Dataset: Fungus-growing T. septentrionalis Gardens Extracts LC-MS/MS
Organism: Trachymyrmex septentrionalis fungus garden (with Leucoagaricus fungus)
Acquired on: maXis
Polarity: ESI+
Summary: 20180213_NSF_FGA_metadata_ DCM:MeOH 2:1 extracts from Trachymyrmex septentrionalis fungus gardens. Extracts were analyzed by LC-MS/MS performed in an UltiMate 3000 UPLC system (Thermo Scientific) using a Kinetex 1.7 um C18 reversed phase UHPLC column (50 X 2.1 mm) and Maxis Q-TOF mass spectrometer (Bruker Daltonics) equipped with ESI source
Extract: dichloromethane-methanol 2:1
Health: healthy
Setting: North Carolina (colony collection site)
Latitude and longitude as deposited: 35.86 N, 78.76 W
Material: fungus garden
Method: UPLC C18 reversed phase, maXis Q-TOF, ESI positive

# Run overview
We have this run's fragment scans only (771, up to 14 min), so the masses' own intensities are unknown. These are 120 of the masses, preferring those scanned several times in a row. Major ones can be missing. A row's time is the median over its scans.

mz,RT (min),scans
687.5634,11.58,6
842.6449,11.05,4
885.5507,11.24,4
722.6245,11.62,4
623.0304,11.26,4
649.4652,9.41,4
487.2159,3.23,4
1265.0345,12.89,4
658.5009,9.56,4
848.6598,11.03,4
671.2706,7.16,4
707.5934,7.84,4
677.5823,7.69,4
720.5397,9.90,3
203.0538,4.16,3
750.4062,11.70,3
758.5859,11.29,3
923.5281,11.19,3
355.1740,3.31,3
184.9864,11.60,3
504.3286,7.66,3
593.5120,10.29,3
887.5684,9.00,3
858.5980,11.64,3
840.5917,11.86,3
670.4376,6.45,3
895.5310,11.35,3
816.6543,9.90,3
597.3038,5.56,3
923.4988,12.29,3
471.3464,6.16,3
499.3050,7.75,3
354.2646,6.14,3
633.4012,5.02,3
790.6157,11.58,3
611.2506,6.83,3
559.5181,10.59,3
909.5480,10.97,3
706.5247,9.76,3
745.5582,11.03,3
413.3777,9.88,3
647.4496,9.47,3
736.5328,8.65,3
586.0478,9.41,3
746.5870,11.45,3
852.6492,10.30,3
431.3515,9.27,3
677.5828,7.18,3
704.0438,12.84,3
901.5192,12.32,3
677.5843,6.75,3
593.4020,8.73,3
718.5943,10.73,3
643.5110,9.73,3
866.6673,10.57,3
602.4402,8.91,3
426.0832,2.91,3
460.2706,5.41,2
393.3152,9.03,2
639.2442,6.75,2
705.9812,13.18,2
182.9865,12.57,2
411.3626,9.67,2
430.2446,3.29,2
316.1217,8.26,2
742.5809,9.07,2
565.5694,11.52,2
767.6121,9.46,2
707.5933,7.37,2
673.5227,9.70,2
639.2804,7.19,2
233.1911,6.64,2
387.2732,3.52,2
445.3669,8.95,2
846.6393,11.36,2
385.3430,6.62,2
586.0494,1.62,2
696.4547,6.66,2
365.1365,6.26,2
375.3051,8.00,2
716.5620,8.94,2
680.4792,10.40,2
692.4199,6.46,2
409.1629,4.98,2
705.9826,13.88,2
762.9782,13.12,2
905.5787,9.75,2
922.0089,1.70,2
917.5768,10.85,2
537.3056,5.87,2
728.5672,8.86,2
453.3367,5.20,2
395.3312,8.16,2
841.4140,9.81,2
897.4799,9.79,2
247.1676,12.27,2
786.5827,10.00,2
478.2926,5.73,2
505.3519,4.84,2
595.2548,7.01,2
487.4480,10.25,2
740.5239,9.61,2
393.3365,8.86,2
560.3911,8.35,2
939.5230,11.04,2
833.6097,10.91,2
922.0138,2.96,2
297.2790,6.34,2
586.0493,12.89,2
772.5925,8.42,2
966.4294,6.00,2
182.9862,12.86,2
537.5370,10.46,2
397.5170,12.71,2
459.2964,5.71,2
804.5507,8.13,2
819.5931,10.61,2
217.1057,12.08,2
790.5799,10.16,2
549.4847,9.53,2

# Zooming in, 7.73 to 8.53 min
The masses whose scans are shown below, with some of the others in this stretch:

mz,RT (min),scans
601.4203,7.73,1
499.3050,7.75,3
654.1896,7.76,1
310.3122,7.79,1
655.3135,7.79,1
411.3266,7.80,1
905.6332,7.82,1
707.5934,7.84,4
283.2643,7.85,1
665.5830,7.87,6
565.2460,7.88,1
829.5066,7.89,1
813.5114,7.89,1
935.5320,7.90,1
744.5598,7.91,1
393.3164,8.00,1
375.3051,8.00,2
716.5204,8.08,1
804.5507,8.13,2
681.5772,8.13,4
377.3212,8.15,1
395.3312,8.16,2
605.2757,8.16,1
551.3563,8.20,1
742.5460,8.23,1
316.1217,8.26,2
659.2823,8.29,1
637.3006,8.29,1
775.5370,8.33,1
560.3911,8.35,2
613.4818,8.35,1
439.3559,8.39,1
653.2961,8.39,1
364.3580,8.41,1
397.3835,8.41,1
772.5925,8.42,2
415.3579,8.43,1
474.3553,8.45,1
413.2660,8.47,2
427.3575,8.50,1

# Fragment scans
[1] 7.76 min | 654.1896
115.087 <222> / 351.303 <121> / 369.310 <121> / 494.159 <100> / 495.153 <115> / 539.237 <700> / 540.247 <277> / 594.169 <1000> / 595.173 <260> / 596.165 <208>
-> Precursor loses C2H4O2 to 594.169. Low-mass fragments fit 115.087 C5H11N2O+. No confident formula. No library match.

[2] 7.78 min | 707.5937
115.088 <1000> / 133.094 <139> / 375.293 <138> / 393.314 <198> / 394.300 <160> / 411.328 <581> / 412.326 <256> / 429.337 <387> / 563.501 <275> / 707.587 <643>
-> Low-mass fragments fit 115.088 C5H11N2O+. No confident formula. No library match.

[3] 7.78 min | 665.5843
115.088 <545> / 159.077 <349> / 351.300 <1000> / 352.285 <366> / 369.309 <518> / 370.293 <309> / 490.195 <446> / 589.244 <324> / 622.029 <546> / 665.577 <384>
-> Composition C40H77N2O5+; not identified further. A better scan would help confirm this.

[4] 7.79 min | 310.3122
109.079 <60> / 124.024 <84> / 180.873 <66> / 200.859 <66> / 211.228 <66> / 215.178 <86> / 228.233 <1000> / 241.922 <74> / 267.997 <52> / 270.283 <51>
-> Ion C20H40NO+, likely [M+H]+ of C20H39NO; structure open. A better scan would help confirm this. Confidence 0.82.
Ranked candidates for C20H39NO [M+H]+: N-cyclohexyltetradecanamide, CCCCCCCCCCCCCC(=O)NC1CCCCC1 38%; not listed 62%
Peak assignments: 228.233 = C14H30NO+ (C6H10 lost)

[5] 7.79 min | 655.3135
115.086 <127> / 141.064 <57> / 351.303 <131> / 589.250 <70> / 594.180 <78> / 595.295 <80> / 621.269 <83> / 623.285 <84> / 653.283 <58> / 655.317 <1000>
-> Precursor loses CH4O to 623.285, C2H4O2 to 595.295. Low-mass fragments fit 115.086 C5H11N2O+. Ranked ion formulas (unconfirmed): C40H44N2NaO5+, score 0.31. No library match.

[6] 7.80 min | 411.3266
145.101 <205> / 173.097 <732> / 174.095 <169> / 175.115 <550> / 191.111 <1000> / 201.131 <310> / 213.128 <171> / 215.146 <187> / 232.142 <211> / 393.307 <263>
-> Ion formula probably C28H43O2+. Some main peaks are unassigned, so the spectrum may be mixed.

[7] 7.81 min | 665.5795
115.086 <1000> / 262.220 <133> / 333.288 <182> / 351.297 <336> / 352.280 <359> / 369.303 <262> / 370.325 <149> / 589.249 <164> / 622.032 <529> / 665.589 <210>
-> Ion C40H77N2O5+, likely [M+H]+ of C40H76N2O5; structure open. A better scan would help confirm this. Confidence 0.82.
Ranked candidates for C40H76N2O5 [M+H]+: CCCCCCCCCCCCCC(CC(=O)NC(CCCN)C(=O)O)OC(=O)CCCCCCCCCC1CC1CCCCCC 23%; CCCCCCCCCC=CCCCCCCCC(=O)OC(CCCCCCCC)CCCCCCC(=O)NC(CCCN)C(=O)O 12%; not listed 65%
Peak assignments: 665.589 = C40H77N2O5+ (precursor); 369.303 = C22H41O4+; 115.086 = C5H11N2O+

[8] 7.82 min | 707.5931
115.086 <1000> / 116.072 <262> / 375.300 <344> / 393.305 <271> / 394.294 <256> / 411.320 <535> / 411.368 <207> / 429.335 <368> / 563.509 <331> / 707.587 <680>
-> Low-mass fragments fit 115.086 C5H11N2O+. No confident formula. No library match.

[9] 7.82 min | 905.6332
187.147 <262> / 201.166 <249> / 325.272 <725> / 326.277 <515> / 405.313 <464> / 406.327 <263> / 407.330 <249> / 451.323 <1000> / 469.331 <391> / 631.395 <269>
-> Composition C52H89O12+; not identified further. Confidence 0.95.
Peak assignments: 469.331 = C30H45O4+; 407.330 = C29H43O+; 405.313 = C29H41O+; 325.272 = C20H37O3+; 187.147 = C14H19+

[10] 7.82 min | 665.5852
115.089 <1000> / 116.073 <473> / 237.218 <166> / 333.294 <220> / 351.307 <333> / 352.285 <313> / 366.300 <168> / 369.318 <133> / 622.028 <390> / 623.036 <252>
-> Ion formula probably C40H77N2O5+. A better scan would help confirm this. Some main peaks are unassigned, so the spectrum may be mixed.

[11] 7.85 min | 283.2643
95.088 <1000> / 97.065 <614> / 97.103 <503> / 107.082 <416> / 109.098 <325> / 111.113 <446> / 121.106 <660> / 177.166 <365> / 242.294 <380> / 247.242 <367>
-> Ion formula probably C18H35O2+. Some main peaks are unassigned, so the spectrum may be mixed.

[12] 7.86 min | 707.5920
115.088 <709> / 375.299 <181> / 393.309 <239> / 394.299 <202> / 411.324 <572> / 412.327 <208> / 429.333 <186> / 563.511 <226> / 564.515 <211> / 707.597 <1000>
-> Low-mass fragments fit 115.088 C5H11N2O+. No confident formula. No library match.

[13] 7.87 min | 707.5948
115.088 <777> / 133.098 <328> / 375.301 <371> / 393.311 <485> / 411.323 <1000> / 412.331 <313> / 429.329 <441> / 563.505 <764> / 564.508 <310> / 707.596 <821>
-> Low-mass fragments fit 115.088 C5H11N2O+. No confident formula. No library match.

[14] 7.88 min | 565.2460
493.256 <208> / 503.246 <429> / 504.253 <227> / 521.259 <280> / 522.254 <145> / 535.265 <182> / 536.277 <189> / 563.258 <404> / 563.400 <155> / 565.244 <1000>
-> Precursor loses CO2 to 521.259. No confident formula. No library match.

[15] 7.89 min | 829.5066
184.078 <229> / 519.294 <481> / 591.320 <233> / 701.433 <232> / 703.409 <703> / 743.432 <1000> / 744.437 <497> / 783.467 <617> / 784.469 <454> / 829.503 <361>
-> Precursor loses C2H6O to 783.467. No confident formula. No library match.

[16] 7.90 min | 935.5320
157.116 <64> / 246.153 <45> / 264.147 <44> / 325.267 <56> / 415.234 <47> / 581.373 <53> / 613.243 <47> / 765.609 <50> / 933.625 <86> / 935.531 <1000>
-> Ion formula probably C48H80NaO16+. Another ion of the same compound would help confirm this.

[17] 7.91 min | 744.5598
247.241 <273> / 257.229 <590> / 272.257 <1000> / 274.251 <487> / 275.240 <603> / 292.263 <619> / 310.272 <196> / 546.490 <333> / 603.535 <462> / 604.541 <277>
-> Composition C41H78NO10+; not identified further. Confidence 0.92. Class: Sphingolipids.
Peak assignments: 604.541 = C39H72O4+•; 603.535 = C39H71O4+ (C2H7NO6 lost); 546.490 = C35H64NO3+ (C6H14O7 lost); 292.263 = C19H34NO+; 274.251 = C19H32N+; 272.257 = C16H34NO2+; 247.241 = C18H31+

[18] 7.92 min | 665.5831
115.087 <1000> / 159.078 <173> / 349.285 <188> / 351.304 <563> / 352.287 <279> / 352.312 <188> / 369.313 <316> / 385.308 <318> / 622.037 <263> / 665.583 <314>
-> Ion formula probably C40H77N2O5+. Confidence 0.84.
Ranked candidates for C40H76N2O5 [M+H]+: CCCCCCCCCCCCCC(CC(=O)NC(CCCN)C(=O)O)OC(=O)CCCCCCCCCC1CC1CCCCCC 15%; CCCCCCCCCC=CCCCCCCCC(=O)OC(CCCCCCCC)CCCCCCC(=O)NC(CCCN)C(=O)O 11%; not listed 74%
Peak assignments: 665.583 = C40H77N2O5+ (precursor); 385.308 = C21H41N2O4+; 369.313 = C21H41N2O3+; 352.312 = C26H40+•; 351.304 = C26H39+; 349.285 = C21H37N2O2+; 115.087 = C5H11N2O+

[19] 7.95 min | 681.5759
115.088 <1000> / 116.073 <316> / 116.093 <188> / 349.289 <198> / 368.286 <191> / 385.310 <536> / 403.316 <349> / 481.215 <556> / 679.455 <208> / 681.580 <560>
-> Ion formula probably C40H77N2O6+. A better scan would help confirm this.

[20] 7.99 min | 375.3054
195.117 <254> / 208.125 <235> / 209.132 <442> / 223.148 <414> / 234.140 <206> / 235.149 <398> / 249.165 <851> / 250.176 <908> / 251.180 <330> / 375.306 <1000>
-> Ion formula probably C28H39+. A better scan would help confirm this. Confidence 0.75.
Peak assignments: 375.306 = C28H39+ (precursor); 249.165 = C19H21+ (C9H18 lost); 235.149 = C18H19+ (C10H20 lost); 234.140 = C18H18+•; 223.148 = C17H19+ (C11H20 lost); 209.132 = C16H17+ (C12H22 lost); 208.125 = C16H16+•; 195.117 = C15H15+ (C13H24 lost)

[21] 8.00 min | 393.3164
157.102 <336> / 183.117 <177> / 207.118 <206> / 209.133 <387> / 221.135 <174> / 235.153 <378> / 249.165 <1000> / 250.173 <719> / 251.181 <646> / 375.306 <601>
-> Ion formula probably C28H41O+. Confidence 0.86.
Peak assignments: 375.306 = C28H39+ (H2O lost); 251.181 = C19H23+ (C9H18O lost); 250.173 = C19H22+•; 249.165 = C19H21+ (C9H20O lost); 209.133 = C16H17+ (C12H24O lost); 207.118 = C16H15+ (C12H26O lost); 183.117 = C14H15+; 157.102 = C12H13+

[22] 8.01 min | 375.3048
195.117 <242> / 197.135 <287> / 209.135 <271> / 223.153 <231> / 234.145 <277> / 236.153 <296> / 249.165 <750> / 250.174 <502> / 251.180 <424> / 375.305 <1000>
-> Ion formula probably C28H39+.

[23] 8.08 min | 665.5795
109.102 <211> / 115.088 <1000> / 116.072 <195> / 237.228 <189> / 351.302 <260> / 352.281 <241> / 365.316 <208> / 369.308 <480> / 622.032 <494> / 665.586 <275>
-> Ion formula probably C40H77N2O5+. A better scan would help confirm this. Confidence 0.80.
Ranked candidates for C40H76N2O5 [M+H]+: CCCCCCCCCCCCCC(CC(=O)NC(CCCN)C(=O)O)OC(=O)CCCCCCCCCC1CC1CCCCCC 14%; CCCCCCCCCC=CCCCCCCCC(=O)OC(CCCCCCCC)CCCCCCC(=O)NC(CCCN)C(=O)O 11%; not listed 75%
Peak assignments: 665.586 = C40H77N2O5+ (precursor); 365.316 = C22H41N2O2+; 351.302 = C21H39N2O2+; 116.072 = C5H10NO2+; 115.088 = C5H11N2O+; 109.102 = C8H13+

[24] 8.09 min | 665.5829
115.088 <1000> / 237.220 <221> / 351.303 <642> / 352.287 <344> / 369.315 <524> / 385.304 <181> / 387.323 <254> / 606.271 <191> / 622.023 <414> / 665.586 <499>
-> Ion formula probably C40H77N2O5+. Confidence 0.82. Class: Carboxylic acids and derivatives.
Ranked candidates for C40H76N2O5 [M+H]+: CCCCCCCCCCCCCC(CC(=O)NC(CCCN)C(=O)O)OC(=O)CCCCCCCCCC1CC1CCCCCC 19%; CCCCCCCCCC=CCCCCCCCC(=O)OC(CCCCCCCC)CCCCCCC(=O)NC(CCCN)C(=O)O 15%; not listed 66%
Peak assignments: 665.586 = C40H77N2O5+ (precursor); 387.323 = C21H43N2O4+; 385.304 = C21H41N2O4+; 352.287 = C21H38NO3+; 237.220 = C16H29O+; 115.088 = C5H11N2O+

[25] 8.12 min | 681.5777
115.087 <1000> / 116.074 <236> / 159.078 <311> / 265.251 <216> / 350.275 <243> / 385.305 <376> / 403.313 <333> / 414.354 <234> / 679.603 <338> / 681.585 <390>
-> Ion formula probably C40H77N2O6+. Confidence 0.58.
Ranked candidates for C40H76N2O6 [M+H]+: CCCCCCCCCCCCCC(CC(=O)NC(CCCN)C(=O)O)OC(=O)C(O)CCCCCCCCC1CC1CCCCCC 20%; not listed 80%
Peak assignments: 681.585 = C40H77N2O6+ (precursor); 385.305 = C21H41N2O4+; 159.078 = C6H11N2O3+; 115.087 = C5H11N2O+

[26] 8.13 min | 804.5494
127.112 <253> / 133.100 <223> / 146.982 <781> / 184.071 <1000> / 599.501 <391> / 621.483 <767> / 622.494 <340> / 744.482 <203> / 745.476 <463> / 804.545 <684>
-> Precursor loses C3H9N to 745.476. Low-mass fragments fit 127.112 C8H15O+. No confident formula. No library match.

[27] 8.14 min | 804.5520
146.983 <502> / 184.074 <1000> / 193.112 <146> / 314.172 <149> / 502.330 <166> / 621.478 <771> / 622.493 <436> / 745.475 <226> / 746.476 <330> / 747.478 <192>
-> Likely the lipid PC 38:7 (C46H78NO8P, [M+H]+). Confidence 0.78.
Peak assignments: 746.476 = C42H69NO8P+ (C4H10 lost); 745.475 = C43H70O8P+ (C3H9N lost); 502.330 = C26H49NO6P+; 314.172 = C12H29NO6P+; 184.074 = C5H15NO4P+

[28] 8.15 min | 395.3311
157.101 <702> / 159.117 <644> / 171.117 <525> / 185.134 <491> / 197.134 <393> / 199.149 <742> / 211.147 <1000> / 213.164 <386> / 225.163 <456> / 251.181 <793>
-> Composition C28H43O+; not identified further. Confidence 1.00.
Ranked candidates: Cerevisterol, CC(C)C(C)C=CC(C)C1CCC2C3=CC(O)C4(O)CC(O)CCC4(C)C3CCC21C as [M+H-2H2O]+ 31%; ergosta-5,7,22,24(28)-tetraen-3beta-ol, C=C(C=CC(C)C1CCC2C3=CC=C4CC(O)CCC4(C)C3CCC21C)C(C)C as [M+H]+ 14%; 2beta,3beta,12alpha-trihydroxyergosta-7,22-diene, CC(C)C(C)C=CC(C)C1CCC2C3=CCC4CC(O)C(O)CC4(C)C3CC(O)C21C as [M+H-2H2O]+ 6%; not listed 49%
Peak assignments: 251.181 = C19H23+ (C9H20O lost); 225.163 = C17H21+ (C11H22O lost); 213.164 = C16H21+ (C12H22O lost); 211.147 = C16H19+ (C12H24O lost); 199.149 = C15H19+ (C13H24O lost); 197.134 = C15H17+ (C13H26O lost); 171.117 = C13H15+; 159.117 = C12H15+; 157.101 = C12H13+

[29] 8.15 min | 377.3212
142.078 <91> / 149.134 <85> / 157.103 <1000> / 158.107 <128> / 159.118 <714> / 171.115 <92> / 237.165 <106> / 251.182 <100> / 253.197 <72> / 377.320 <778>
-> Ion formula probably C28H41+. Confidence 0.75.
Peak assignments: 377.320 = C28H41+ (precursor); 253.197 = C19H25+ (C9H16 lost); 237.165 = C18H21+ (C10H20 lost); 159.118 = C12H15+; 157.103 = C12H13+; 149.134 = C11H17+

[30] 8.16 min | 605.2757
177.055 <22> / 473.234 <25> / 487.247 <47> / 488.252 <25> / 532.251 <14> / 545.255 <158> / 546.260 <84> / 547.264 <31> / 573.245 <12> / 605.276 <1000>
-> Precursor loses C2H4O2 to 545.255, C5H8O4 to 473.234. No confident formula. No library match.

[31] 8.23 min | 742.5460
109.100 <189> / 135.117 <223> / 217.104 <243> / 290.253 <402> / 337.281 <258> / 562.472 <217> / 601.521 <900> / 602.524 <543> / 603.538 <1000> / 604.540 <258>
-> Likely the lipid HexCer 35:3;O4 (C41H75NO10, [M+H]+). A better scan would help confirm this. Confidence 0.82.
Peak assignments: 603.538 = C39H71O4+ (C2H5NO6 lost); 602.524 = C39H70O4+•; 601.521 = C39H69O4+ (C2H7NO6 lost); 562.472 = C31H64NO7+ (C10H12O3 lost); 135.117 = C10H15+; 109.100 = C8H13+

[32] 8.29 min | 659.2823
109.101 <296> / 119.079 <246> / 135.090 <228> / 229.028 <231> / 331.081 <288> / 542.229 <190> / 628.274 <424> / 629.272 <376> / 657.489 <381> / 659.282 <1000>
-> Ion C37H40N4NaO6+, likely [M+Na]+ of C37H40N4O6; structure open. Another ion of the same compound would help confirm this. Confidence 0.81.
Peak assignments: 659.282 = C37H40N4NaO6+ (precursor); 629.272 = C36H38N4NaO5+ (CH2O lost); 135.090 = C6H12N2Na+; 109.101 = C8H13+

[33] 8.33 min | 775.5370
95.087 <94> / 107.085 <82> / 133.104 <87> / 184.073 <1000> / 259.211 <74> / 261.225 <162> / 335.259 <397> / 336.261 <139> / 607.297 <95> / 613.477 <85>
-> Low-mass fragments fit 107.085 C8H11+, 95.087 C7H11+. No confident formula. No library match.

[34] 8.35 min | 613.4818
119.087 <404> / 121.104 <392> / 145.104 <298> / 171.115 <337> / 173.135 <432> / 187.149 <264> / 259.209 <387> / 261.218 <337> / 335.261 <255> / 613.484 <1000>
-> Ion formula probably C39H65O5+. A better scan would help confirm this. Some main peaks are unassigned, so the spectrum may be mixed.

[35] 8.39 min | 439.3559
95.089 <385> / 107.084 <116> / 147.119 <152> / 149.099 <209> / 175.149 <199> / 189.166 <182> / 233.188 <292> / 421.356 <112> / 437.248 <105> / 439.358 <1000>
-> Ion formula probably C30H47O2+.

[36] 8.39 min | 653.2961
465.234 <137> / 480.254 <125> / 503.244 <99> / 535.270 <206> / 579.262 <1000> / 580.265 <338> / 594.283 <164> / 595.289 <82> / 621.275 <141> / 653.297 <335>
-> Ion C37H41N4O7+, likely [M+H]+ of C37H40N4O7; structure open. Confidence 0.76.
Ranked candidates for C37H40N4O7 [M+H]+: C=Cc1c2[nH]c(c1C)C=C1N=C(C(=C(O)C(=O)OC)C3=NC(=CC4=NC(=C2)C(C)=C4CC)C(C)=C3C(=O)OC)C(CCC(=O)OC)C1C 13%; not listed 87%
Peak assignments: 653.297 = C37H41N4O7+ (precursor); 621.275 = C36H37N4O6+ (CH4O lost); 595.289 = C35H39N4O5+ (C2H2O2 lost); 579.262 = C34H35N4O5+ (C3H6O2 lost); 480.254 = C32H34NO3+ (C5H7N3O4 lost)

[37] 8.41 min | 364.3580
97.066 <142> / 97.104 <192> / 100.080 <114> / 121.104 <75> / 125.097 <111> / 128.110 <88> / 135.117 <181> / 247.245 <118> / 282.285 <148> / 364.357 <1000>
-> Low-mass fragments fit 135.117 C10H15+, 125.097 C8H13O+, 97.066 C6H9O+. No confident formula. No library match.

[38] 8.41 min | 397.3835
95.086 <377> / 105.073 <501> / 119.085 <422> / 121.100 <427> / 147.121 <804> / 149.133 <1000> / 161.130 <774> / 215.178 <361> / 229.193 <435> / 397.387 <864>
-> Low-mass fragments fit 149.133 C11H17+, 95.086 C7H11+. No confident formula. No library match.

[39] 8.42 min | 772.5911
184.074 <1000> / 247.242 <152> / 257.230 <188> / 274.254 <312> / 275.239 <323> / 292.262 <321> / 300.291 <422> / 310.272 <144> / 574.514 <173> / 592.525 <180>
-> No confident formula. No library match.

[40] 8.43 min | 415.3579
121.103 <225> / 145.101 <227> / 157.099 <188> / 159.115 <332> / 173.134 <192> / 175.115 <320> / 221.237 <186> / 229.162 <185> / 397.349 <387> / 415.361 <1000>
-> Ion formula probably C28H47O2+. Some main peaks are unassigned, so the spectrum may be mixed.

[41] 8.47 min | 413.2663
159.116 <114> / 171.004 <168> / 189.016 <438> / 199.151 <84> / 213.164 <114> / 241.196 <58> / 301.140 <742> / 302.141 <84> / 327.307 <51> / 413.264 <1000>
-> Tentatively Dioctyl Phthalate, CCCCCCCCOC(=O)c1ccccc1C(=O)OCCCCCCCC or a related isomer (C24H38O4, [M+Na]+). Confidence 0.57. Class: Benzene and substituted derivatives.
Peak assignments: 413.264 = C24H38NaO4+ (precursor); 301.140 = C16H22NaO4+ (C8H16 lost); 241.196 = C18H25+ (C6H13NaO4 lost); 213.164 = C16H21+; 189.016 = C8H6NaO4+; 159.116 = C12H15+

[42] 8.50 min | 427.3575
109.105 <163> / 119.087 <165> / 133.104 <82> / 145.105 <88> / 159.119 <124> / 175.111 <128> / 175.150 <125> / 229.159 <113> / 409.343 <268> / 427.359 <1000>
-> Composition C29H47O2+; not identified further.

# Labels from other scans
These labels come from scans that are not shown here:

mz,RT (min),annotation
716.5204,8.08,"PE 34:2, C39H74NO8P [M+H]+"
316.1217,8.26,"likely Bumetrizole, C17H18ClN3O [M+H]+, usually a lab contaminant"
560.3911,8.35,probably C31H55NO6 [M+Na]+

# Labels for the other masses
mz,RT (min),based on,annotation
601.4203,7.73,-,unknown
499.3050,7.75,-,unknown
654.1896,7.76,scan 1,unknown
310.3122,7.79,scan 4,probably C20H39NO [M+H]+
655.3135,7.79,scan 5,unknown
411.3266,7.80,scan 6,tentatively C28H43O2+ (the spectrum may be mixed)
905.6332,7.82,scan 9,C52H89O12+
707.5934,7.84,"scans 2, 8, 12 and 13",unknown
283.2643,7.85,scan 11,tentatively C18H35O2+ (the spectrum may be mixed)
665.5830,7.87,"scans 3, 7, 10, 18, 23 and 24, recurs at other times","probably C40H76N2O5 [M+H]+ (perhaps background, or a peak's tail)"
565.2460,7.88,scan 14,unknown
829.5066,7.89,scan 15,unknown
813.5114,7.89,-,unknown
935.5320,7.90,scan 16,tentatively C48H80NaO16+
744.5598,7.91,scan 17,C41H78NO10+
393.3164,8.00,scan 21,tentatively C28H41O+
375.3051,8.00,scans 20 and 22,tentatively C28H39+
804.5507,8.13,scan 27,"likely PC 38:7, C46H78NO8P [M+H]+"
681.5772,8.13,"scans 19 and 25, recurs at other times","tentatively C40H77N2O6+ (perhaps background, or a peak's tail)"
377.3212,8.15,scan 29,tentatively C28H41+
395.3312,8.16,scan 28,C28H43O+
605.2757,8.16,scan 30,unknown
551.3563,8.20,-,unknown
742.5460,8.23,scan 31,"likely HexCer 35:3;O4, C41H75NO10 [M+H]+"
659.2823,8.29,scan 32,probably C37H40N4O6 [M+Na]+
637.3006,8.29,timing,probably [M+H]+ of the molecule that gives 659.2823 (C37H40N4O6)
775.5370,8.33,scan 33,unknown
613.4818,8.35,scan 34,tentatively C39H65O5+ (the spectrum may be mixed)
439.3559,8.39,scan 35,tentatively C30H47O2+
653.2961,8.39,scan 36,probably C37H40N4O7 [M+H]+
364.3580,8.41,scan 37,unknown
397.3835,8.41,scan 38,unknown
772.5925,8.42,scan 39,unknown
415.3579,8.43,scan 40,tentatively C28H47O2+ (the spectrum may be mixed)
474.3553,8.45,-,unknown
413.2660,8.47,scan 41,"tentatively Dioctyl Phthalate or an isomer, C24H38O4 [M+Na]+, usually a lab contaminant"
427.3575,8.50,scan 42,probably C29H47O2+

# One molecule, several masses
- At 8.29 min, 2 masses probably come from one molecule, C37H40N4O6: 659.2823 [M+Na]+ and 637.3006 [M+H]+.